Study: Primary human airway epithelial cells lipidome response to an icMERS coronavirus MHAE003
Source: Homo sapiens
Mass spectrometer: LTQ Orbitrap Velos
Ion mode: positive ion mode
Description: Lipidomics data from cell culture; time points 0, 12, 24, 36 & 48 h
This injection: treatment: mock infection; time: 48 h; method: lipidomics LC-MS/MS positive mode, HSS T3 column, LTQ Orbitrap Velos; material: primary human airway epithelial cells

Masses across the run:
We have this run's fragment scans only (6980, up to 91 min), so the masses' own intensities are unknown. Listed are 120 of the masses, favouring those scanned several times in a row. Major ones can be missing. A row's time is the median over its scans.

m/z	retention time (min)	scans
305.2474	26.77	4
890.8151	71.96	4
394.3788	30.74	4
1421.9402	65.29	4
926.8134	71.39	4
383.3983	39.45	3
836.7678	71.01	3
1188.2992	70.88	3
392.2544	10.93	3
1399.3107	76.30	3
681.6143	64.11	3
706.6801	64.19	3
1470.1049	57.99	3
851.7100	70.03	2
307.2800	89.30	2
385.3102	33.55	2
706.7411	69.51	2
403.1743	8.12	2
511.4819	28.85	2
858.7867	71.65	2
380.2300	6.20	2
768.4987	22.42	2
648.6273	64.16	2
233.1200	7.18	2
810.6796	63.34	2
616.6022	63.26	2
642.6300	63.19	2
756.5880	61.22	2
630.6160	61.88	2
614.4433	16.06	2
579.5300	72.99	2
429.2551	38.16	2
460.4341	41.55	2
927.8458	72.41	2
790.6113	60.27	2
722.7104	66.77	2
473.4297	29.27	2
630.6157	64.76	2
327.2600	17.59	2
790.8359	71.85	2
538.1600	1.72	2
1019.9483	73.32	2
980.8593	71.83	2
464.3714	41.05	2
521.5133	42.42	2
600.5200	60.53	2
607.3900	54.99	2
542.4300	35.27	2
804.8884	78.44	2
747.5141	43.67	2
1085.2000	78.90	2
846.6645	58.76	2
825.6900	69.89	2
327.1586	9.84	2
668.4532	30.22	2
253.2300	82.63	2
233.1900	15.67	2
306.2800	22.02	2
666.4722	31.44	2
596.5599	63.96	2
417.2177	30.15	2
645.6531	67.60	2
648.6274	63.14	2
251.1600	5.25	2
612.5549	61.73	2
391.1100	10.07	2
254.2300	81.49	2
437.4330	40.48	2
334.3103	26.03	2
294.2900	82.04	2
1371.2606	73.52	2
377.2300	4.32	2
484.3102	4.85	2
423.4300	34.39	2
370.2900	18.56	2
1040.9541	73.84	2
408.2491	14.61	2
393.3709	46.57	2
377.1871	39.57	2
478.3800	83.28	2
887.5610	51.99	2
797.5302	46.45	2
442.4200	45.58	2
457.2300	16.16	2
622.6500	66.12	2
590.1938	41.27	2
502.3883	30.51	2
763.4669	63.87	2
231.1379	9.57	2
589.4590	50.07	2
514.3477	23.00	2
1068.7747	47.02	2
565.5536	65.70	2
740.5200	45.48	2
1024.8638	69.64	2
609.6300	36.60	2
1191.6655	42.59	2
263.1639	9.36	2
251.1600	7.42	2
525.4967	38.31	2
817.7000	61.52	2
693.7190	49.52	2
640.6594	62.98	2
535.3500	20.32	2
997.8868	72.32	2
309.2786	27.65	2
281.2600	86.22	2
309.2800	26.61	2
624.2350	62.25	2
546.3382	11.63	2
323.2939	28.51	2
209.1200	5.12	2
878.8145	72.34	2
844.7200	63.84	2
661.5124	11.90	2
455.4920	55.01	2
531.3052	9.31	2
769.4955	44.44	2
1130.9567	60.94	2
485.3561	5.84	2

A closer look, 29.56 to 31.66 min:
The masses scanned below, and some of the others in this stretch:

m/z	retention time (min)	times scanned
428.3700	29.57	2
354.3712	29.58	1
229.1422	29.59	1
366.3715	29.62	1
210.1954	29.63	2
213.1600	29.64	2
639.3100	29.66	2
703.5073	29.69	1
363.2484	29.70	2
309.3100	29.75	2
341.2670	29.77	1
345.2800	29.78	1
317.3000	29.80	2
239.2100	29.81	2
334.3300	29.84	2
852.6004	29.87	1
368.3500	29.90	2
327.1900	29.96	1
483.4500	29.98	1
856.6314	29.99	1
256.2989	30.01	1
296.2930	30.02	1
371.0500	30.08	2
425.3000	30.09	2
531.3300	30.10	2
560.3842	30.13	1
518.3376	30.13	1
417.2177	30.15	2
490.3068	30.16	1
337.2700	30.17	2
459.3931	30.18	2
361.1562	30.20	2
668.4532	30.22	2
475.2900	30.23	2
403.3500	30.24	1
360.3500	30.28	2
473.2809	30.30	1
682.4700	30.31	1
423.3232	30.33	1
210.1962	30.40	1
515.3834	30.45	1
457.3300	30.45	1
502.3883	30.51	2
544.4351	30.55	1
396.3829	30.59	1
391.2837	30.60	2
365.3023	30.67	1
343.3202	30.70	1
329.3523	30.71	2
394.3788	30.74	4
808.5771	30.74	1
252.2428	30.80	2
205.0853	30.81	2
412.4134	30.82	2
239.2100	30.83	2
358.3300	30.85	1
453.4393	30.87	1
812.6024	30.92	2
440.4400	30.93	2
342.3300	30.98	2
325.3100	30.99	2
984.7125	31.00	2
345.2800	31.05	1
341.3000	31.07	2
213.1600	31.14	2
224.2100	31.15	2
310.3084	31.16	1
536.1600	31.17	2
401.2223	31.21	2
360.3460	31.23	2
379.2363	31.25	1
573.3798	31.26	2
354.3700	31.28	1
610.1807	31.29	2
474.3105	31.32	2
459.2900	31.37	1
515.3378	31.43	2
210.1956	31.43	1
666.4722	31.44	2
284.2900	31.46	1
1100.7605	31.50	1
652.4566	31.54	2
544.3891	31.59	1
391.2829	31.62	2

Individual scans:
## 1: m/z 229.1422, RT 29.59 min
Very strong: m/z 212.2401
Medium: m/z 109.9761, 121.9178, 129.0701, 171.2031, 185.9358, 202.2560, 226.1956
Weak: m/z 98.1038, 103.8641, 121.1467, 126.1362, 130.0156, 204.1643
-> Tentative composition C12H21O4+. A better scan would help confirm this. Much of the strong signal is not assigned to this ion.

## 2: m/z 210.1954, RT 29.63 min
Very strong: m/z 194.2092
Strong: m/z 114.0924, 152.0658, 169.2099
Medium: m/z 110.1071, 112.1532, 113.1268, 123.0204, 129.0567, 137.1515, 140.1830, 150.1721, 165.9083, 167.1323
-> Ion formula C12H24N3+; adduct and structure open. A better scan would help confirm this. Much of the strong signal is not assigned to this ion.

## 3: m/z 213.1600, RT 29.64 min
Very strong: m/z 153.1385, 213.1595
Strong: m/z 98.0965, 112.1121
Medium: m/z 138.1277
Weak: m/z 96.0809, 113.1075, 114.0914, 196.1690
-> Ion C11H21N2O2+, likely [M+H]+ of C11H20N2O2; structure open. (p = 0.90).
Assigned peaks: m/z 96.0809 C6H10N+ | m/z 98.0965 C6H12N+ | m/z 112.1121 C7H14N+ | m/z 138.1277 C9H16N+ (C2H5NO2 lost) | m/z 153.1385 C9H17N2+ (C2H4O2 lost) | m/z 213.1595 C11H21N2O2+ (precursor)

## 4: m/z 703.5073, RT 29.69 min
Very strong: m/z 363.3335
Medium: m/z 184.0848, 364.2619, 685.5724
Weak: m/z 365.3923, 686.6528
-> Ion formula C40H72NaO8+; adduct and structure open. Another ion of the same compound would help confirm this. Much of the strong signal is not assigned to this ion.

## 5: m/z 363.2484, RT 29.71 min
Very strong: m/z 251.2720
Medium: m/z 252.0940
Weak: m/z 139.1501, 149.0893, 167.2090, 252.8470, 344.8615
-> [M+Na]+ of C20H36O4, probably Bis(2-ethylhexyl), CCCCC(CC)COC(=O)C=CC(=O)OCC(CC)CCCC. (p = 0.71). Likely class: Fatty Acyls. A better scan would help confirm this.
Ranked candidates for C20H36O4 [M+Na]+: Bis(2-ethylhexyl), CCCCC(CC)COC(=O)C=CC(=O)OCC(CC)CCCC, p=0.71 | 2-Butenedioic acid (2Z)-, dioctyl ester, CCCCCCCCOC(=O)C=CC(=O)OCCCCCCCC, p=0.06 | bis(6-methylheptyl) (Z)-but-2-enedioate, CC(C)CCCCCOC(=O)C=CC(=O)OCCCCCC(C)C, p=0.03 | other, p=0.20
Assigned peaks: m/z 251.2720 C18H35+

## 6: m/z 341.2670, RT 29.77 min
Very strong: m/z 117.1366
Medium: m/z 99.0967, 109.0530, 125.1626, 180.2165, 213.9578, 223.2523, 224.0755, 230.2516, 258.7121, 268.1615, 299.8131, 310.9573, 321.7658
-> Tentative composition C20H37O4+. A better scan would help confirm this. Much of the strong signal is not assigned to this ion.

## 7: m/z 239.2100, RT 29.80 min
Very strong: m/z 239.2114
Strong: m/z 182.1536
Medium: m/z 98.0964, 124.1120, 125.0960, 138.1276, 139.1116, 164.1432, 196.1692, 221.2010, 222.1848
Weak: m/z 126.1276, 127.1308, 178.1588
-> Ion C14H27N2O+, likely [M+H]+ of C14H26N2O; structure open. (p = 0.71).
Assigned peaks: m/z 98.0964 C6H12N+ | m/z 124.1120 C8H14N+ | m/z 125.0960 C8H13O+ | m/z 126.1276 C8H16N+ | m/z 138.1276 C9H16N+ | m/z 139.1116 C9H15O+ | m/z 164.1432 C11H18N+ (C3H9NO lost) | m/z 178.1588 C12H20N+ (C2H7NO lost) | m/z 182.1536 C11H20NO+ (C3H7N lost) | m/z 196.1692 C12H22NO+ (C2H5N lost) | m/z 221.2010 C14H25N2+ (H2O lost) | m/z 222.1848 C14H24NO+ (NH3 lost) | m/z 239.2114 C14H27N2O+ (precursor)

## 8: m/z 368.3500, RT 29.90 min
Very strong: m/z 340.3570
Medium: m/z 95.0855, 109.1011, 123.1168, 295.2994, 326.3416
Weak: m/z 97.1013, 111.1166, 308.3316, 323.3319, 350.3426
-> Tentative composition C23H46NO2+. (p = 0.81).
Assigned peaks: m/z 95.0855 C7H11+ | m/z 97.1013 C7H13+ | m/z 109.1011 C8H13+ | m/z 111.1166 C8H15+ | m/z 123.1168 C9H15+ | m/z 295.2994 C20H39O+ (C3H7NO lost) | m/z 326.3416 C21H44NO+ (C2H2O lost) | m/z 340.3570 C22H46NO+ (CO lost)

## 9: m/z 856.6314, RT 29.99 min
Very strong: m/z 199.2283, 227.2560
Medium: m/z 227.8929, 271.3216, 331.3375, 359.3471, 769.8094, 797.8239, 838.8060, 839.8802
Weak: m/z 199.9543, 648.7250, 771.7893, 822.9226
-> Tentative composition C44H90NO14+. A better scan would help confirm this. Much of the strong signal is not assigned to this ion.

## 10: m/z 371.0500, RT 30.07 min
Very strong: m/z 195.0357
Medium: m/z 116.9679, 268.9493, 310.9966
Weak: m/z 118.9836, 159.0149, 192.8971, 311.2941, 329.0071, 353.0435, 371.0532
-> Candidate ion formulas, none certain: C12H16N2NaO8S+ 0.24. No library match.

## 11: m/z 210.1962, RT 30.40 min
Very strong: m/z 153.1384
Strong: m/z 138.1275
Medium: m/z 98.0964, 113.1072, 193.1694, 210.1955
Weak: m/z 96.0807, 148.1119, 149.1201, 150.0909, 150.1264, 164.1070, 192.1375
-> Ion C12H24N3+, likely [M+H]+ of C12H23N3; structure open. (p = 0.85).
Assigned peaks: m/z 96.0807 C6H10N+ | m/z 98.0964 C6H12N+ | m/z 113.1072 C6H13N2+ (C6H11N lost) | m/z 138.1275 C9H16N+ (C3H8N2 lost) | m/z 153.1384 C9H17N2+ (C3H7N lost) | m/z 193.1694 C12H21N2+ (NH3 lost) | m/z 210.1955 C12H24N3+ (precursor)

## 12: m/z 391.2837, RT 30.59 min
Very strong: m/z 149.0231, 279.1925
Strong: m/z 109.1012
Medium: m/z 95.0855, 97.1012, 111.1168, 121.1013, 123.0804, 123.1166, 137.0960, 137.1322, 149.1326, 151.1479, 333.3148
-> Tentative composition C24H39O4+. (p = 0.86).
Assigned peaks: m/z 95.0855 C7H11+ | m/z 97.1012 C7H13+ | m/z 109.1012 C8H13+ | m/z 111.1168 C8H15+ | m/z 121.1013 C9H13+ | m/z 123.0804 C8H11O+ | m/z 123.1166 C9H15+ | m/z 137.0960 C9H13O+ | m/z 137.1322 C10H17+ | m/z 149.0231 C8H5O3+ | m/z 149.1326 C11H17+ | m/z 151.1479 C11H19+

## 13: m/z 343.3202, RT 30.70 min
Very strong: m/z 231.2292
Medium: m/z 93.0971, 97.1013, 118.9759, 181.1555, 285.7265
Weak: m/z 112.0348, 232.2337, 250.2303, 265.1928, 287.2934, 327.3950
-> Tentative composition C21H43O3+. Much of the strong signal is not assigned to this ion.

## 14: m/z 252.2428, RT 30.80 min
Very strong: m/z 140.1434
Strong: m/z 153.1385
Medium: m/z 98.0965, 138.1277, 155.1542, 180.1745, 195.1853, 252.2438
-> Ion C15H30N3+, likely [M+H]+ of C15H29N3; structure open. (p = 0.98).
Assigned peaks: m/z 98.0965 C6H12N+ | m/z 138.1277 C9H16N+ | m/z 140.1434 C9H18N+ | m/z 153.1385 C9H17N2+ (C6H13N lost) | m/z 155.1542 C9H19N2+ (C6H11N lost) | m/z 180.1745 C12H22N+ (C3H8N2 lost) | m/z 195.1853 C12H23N2+ (C3H7N lost) | m/z 252.2438 C15H30N3+ (precursor)

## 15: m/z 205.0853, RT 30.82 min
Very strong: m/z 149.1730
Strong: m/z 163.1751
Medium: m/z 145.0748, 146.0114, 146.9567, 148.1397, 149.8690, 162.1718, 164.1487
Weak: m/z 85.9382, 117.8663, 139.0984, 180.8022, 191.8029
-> Tentative composition C12H13O3+. A better scan would help confirm this. Much of the strong signal is not assigned to this ion.

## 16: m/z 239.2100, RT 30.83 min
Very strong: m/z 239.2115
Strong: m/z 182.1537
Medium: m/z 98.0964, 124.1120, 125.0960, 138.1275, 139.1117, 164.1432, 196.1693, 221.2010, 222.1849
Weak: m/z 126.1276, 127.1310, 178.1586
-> Ion C14H27N2O+, likely [M+H]+ of C14H26N2O; structure open. (p = 0.71).
Assigned peaks: m/z 98.0964 C6H12N+ | m/z 124.1120 C8H14N+ | m/z 125.0960 C8H13O+ | m/z 126.1276 C8H16N+ | m/z 138.1275 C9H16N+ | m/z 139.1117 C9H15O+ | m/z 164.1432 C11H18N+ (C3H9NO lost) | m/z 178.1586 C12H20N+ (C2H7NO lost) | m/z 182.1537 C11H20NO+ (C3H7N lost) | m/z 196.1693 C12H22NO+ (C2H5N lost) | m/z 221.2010 C14H25N2+ (H2O lost) | m/z 222.1849 C14H24NO+ (NH3 lost) | m/z 239.2115 C14H27N2O+ (precursor)

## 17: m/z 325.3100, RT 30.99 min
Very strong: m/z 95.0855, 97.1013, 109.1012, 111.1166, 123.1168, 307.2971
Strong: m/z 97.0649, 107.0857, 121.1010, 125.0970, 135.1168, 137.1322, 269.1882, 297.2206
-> Ion C21H41O2+, likely [M+H]+ of C21H40O2; structure open. (p = 0.88).
Assigned peaks: m/z 95.0855 C7H11+ | m/z 97.0649 C6H9O+ | m/z 97.1013 C7H13+ | m/z 107.0857 C8H11+ | m/z 109.1012 C8H13+ | m/z 111.1166 C8H15+ | m/z 121.1010 C9H13+ | m/z 123.1168 C9H15+ | m/z 125.0970 C8H13O+ | m/z 135.1168 C10H15+ | m/z 137.1322 C10H17+ | m/z 307.2971 C21H39O+ (H2O lost)

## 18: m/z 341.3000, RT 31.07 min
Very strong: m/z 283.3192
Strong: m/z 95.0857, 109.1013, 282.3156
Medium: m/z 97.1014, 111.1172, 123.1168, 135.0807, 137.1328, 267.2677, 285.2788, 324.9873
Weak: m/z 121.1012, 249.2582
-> Small ions: 137.1328 C10H17+, 123.1168 C9H15+, 111.1172 C8H15+, 109.1013 C8H13+, 97.1014 C7H13+, 95.0857 C7H11+. No formula scored well. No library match.

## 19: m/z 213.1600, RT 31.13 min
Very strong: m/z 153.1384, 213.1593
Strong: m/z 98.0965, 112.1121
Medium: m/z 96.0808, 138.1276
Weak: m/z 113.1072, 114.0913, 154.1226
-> Ion C11H21N2O2+, likely [M+H]+ of C11H20N2O2; structure open. (p = 0.90).
Assigned peaks: m/z 96.0808 C6H10N+ | m/z 98.0965 C6H12N+ | m/z 112.1121 C7H14N+ | m/z 138.1276 C9H16N+ (C2H5NO2 lost) | m/z 153.1384 C9H17N2+ (C2H4O2 lost) | m/z 213.1593 C11H21N2O2+ (precursor)

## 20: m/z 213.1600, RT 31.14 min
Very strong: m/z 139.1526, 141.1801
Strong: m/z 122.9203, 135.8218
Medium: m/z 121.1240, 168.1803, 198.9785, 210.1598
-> Ion formula C11H21N2O2+; adduct and structure open. A better scan would help confirm this. Much of the strong signal is not assigned to this ion.

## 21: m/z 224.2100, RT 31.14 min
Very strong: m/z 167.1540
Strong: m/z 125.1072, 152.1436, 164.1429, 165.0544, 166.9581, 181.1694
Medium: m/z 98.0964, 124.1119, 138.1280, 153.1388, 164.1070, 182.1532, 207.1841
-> Ion C13H26N3+, likely [M+H]+ of C13H25N3; structure open. (p = 0.83).
Ranked candidates for C13H25N3 [M+H]+: CC(C)C1N2CC3(C)CN1CC(C)(C2)C3N, p=0.11 | other, p=0.89
Assigned peaks: m/z 98.0964 C6H12N+ | m/z 124.1119 C8H14N+ | m/z 125.1072 C7H13N2+ (C6H13N lost) | m/z 138.1280 C9H16N+ (C4H10N2 lost) | m/z 152.1436 C10H18N+ (C3H8N2 lost) | m/z 153.1388 C9H17N2+ (C4H9N lost) | m/z 164.1429 C11H18N+ (C2H8N2 lost) | m/z 167.1540 C10H19N2+ (C3H7N lost) | m/z 181.1694 C11H21N2+ (C2H5N lost) | m/z 207.1841 C13H23N2+ (NH3 lost)

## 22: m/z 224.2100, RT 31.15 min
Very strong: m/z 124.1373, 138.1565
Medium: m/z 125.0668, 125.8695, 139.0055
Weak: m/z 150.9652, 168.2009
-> Ion formula C13H26N3+; adduct and structure open. A better scan would help confirm this. Much of the strong signal is not assigned to this ion.

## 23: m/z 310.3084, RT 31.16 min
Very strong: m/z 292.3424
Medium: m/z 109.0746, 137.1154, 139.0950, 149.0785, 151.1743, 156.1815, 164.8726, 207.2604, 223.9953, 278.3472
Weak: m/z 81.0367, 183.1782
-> Tentative composition C20H40NO+. A better scan would help confirm this. Much of the strong signal is not assigned to this ion.

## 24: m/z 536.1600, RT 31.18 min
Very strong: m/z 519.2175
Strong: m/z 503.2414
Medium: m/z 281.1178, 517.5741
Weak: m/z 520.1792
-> Likely siloxane background ion. A better scan would help confirm this. (p = 0.93)

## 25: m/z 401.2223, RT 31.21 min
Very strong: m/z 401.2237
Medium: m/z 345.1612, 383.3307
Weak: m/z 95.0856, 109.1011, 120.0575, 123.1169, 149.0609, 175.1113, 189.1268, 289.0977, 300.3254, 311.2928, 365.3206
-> Losses from the precursor: C4H8 to 345.1612. Candidate ion formulas, none certain: C26H29N2O2+ 0.12. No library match.

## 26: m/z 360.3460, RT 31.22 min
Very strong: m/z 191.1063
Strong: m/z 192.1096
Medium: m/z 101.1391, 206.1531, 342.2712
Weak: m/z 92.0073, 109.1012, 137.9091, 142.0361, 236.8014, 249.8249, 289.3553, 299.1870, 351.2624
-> Tentative composition C21H46NO3+. A better scan would help confirm this.

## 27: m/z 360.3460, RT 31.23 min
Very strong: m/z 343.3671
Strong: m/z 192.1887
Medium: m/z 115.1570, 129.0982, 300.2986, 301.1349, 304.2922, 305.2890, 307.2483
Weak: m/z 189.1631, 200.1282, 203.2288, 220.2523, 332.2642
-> Tentative composition C21H46NO3+. A better scan would help confirm this.

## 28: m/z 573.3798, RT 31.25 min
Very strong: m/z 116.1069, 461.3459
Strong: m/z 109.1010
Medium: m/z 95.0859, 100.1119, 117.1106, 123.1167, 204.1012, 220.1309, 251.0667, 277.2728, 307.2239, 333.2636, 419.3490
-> Small ions: 123.1167 C9H15+, 109.1010 C8H13+, 100.1119 C6H14N+, 95.0859 C7H11+. No formula scored well. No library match.

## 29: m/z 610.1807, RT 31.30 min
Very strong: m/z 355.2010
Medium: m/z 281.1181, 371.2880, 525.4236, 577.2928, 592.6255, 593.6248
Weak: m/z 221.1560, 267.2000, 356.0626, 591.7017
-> Likely siloxane background ion. A better scan would help confirm this. (p = 0.93)

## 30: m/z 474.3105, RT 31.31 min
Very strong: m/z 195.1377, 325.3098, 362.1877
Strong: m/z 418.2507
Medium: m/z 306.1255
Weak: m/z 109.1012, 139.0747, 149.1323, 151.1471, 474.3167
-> Losses from the precursor: C4H8 to 418.2507. Candidate ion formulas, none certain: C28H45NO3P+ 0.09. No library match.

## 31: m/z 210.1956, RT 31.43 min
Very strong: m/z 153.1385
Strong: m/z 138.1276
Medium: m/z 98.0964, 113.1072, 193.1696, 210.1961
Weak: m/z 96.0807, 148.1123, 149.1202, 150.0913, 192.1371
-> Ion formula C12H24N3+; adduct and structure open. (p = 0.99).
Assigned peaks: m/z 96.0807 C6H10N+ | m/z 98.0964 C6H12N+ | m/z 113.1072 C6H13N2+ (C6H11N lost) | m/z 138.1276 C9H16N+ (C3H8N2 lost) | m/z 153.1385 C9H17N2+ (C3H7N lost) | m/z 193.1696 C12H21N2+ (NH3 lost) | m/z 210.1961 C12H24N3+ (precursor)

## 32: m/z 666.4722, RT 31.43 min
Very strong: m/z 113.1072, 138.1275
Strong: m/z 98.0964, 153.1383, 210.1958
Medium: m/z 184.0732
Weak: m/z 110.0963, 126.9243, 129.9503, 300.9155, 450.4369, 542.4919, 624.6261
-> Small ions: 153.1383 C9H17N2+, 138.1275 C9H16N+, 113.1072 C6H13N2+, 98.0964 C6H12N+. No formula scored well. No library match.

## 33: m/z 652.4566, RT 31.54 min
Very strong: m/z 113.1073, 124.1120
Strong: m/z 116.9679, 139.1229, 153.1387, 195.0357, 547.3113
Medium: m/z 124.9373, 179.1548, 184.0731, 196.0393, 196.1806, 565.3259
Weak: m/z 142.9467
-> Small ions: 153.1387 C9H17N2+, 139.1229 C8H15N2+, 124.1120 C8H14N+, 113.1073 C6H13N2+. No formula scored well. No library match.

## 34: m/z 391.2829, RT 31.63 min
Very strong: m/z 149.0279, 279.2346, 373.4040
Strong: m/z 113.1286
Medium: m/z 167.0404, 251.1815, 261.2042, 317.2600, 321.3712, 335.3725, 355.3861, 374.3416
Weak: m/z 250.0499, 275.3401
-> Tentative composition C24H39O4+.

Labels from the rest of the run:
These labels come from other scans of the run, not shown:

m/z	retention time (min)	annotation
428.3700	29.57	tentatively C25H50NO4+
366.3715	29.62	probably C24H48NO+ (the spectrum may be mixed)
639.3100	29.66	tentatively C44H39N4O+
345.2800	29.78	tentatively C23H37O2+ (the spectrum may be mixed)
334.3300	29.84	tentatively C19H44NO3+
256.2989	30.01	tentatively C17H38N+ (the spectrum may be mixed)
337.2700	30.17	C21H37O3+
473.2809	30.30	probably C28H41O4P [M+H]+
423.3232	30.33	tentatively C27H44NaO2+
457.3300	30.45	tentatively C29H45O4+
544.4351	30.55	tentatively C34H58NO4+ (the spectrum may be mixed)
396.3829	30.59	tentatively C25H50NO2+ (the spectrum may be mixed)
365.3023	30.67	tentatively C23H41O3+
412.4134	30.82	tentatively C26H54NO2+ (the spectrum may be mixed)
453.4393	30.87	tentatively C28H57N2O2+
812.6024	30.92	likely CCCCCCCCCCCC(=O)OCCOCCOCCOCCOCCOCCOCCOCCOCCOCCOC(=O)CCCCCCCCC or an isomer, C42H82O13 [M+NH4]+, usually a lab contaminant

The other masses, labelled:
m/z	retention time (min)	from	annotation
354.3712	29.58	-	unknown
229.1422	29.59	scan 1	tentatively C12H21O4+ (the spectrum may be mixed)
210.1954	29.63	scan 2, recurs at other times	probably C12H24N3+ (the spectrum may be mixed) (perhaps background, or a peak's tail)
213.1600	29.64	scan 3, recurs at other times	probably C11H20N2O2 [M+H]+ (perhaps background, or a peak's tail)
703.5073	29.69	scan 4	probably C40H72NaO8+ (the spectrum may be mixed)
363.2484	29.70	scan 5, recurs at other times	likely Bis(2-ethylhexyl), C20H36O4 [M+Na]+, usually a lab contaminant (perhaps background, or a peak's tail)
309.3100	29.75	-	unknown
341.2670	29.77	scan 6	tentatively C20H37O4+ (the spectrum may be mixed)
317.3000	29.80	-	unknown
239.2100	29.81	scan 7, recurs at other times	probably C14H26N2O [M+H]+ (perhaps background, or a peak's tail)
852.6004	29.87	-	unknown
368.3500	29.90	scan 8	tentatively C23H46NO2+
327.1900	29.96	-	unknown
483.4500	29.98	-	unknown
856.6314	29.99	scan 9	tentatively C44H90NO14+ (the spectrum may be mixed)
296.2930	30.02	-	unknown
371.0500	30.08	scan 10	unknown
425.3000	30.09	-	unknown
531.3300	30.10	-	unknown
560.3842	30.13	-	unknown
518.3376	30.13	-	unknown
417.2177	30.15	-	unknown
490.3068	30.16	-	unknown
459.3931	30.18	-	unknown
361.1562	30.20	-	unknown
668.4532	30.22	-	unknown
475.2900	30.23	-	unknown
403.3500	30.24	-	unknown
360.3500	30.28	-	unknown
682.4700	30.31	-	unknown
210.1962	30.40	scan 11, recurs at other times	probably C12H23N3 [M+H]+ (perhaps background, or a peak's tail)
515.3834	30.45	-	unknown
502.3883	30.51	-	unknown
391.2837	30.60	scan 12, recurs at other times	tentatively C24H39O4+ (perhaps background, or a peak's tail)
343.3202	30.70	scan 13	tentatively C21H43O3+ (the spectrum may be mixed)
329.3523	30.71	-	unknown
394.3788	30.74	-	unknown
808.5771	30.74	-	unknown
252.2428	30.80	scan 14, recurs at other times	probably C15H29N3 [M+H]+ (perhaps background, or a peak's tail)
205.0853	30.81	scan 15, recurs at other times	tentatively C12H13O3+ (the spectrum may be mixed) (perhaps background, or a peak's tail)
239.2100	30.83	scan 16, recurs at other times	probably C14H26N2O [M+H]+ (perhaps background, or a peak's tail)
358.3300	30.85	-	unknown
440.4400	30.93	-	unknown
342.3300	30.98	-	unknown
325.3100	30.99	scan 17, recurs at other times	probably C21H40O2 [M+H]+ (perhaps background, or a peak's tail)
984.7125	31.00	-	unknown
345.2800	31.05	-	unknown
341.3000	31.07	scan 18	unknown
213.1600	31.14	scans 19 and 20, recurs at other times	probably C11H20N2O2 [M+H]+ (perhaps background, or a peak's tail)
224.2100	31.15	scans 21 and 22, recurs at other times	probably C13H25N3 [M+H]+ (perhaps background, or a peak's tail)
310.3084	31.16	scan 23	tentatively C20H40NO+ (the spectrum may be mixed)
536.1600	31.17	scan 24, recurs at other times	probably a siloxane background ion (perhaps background, or a peak's tail)
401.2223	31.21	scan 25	unknown
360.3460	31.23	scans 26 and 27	tentatively C21H46NO3+
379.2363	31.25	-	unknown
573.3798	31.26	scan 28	unknown
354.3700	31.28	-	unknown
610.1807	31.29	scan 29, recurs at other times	probably a siloxane background ion (perhaps background, or a peak's tail)
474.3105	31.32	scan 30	unknown
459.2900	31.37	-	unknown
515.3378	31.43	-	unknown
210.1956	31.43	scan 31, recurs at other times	C12H24N3+ (perhaps background, or a peak's tail)
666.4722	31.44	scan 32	unknown
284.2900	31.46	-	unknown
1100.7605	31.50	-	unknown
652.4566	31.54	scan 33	unknown
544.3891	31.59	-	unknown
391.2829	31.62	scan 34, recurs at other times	tentatively C24H39O4+ (perhaps background, or a peak's tail)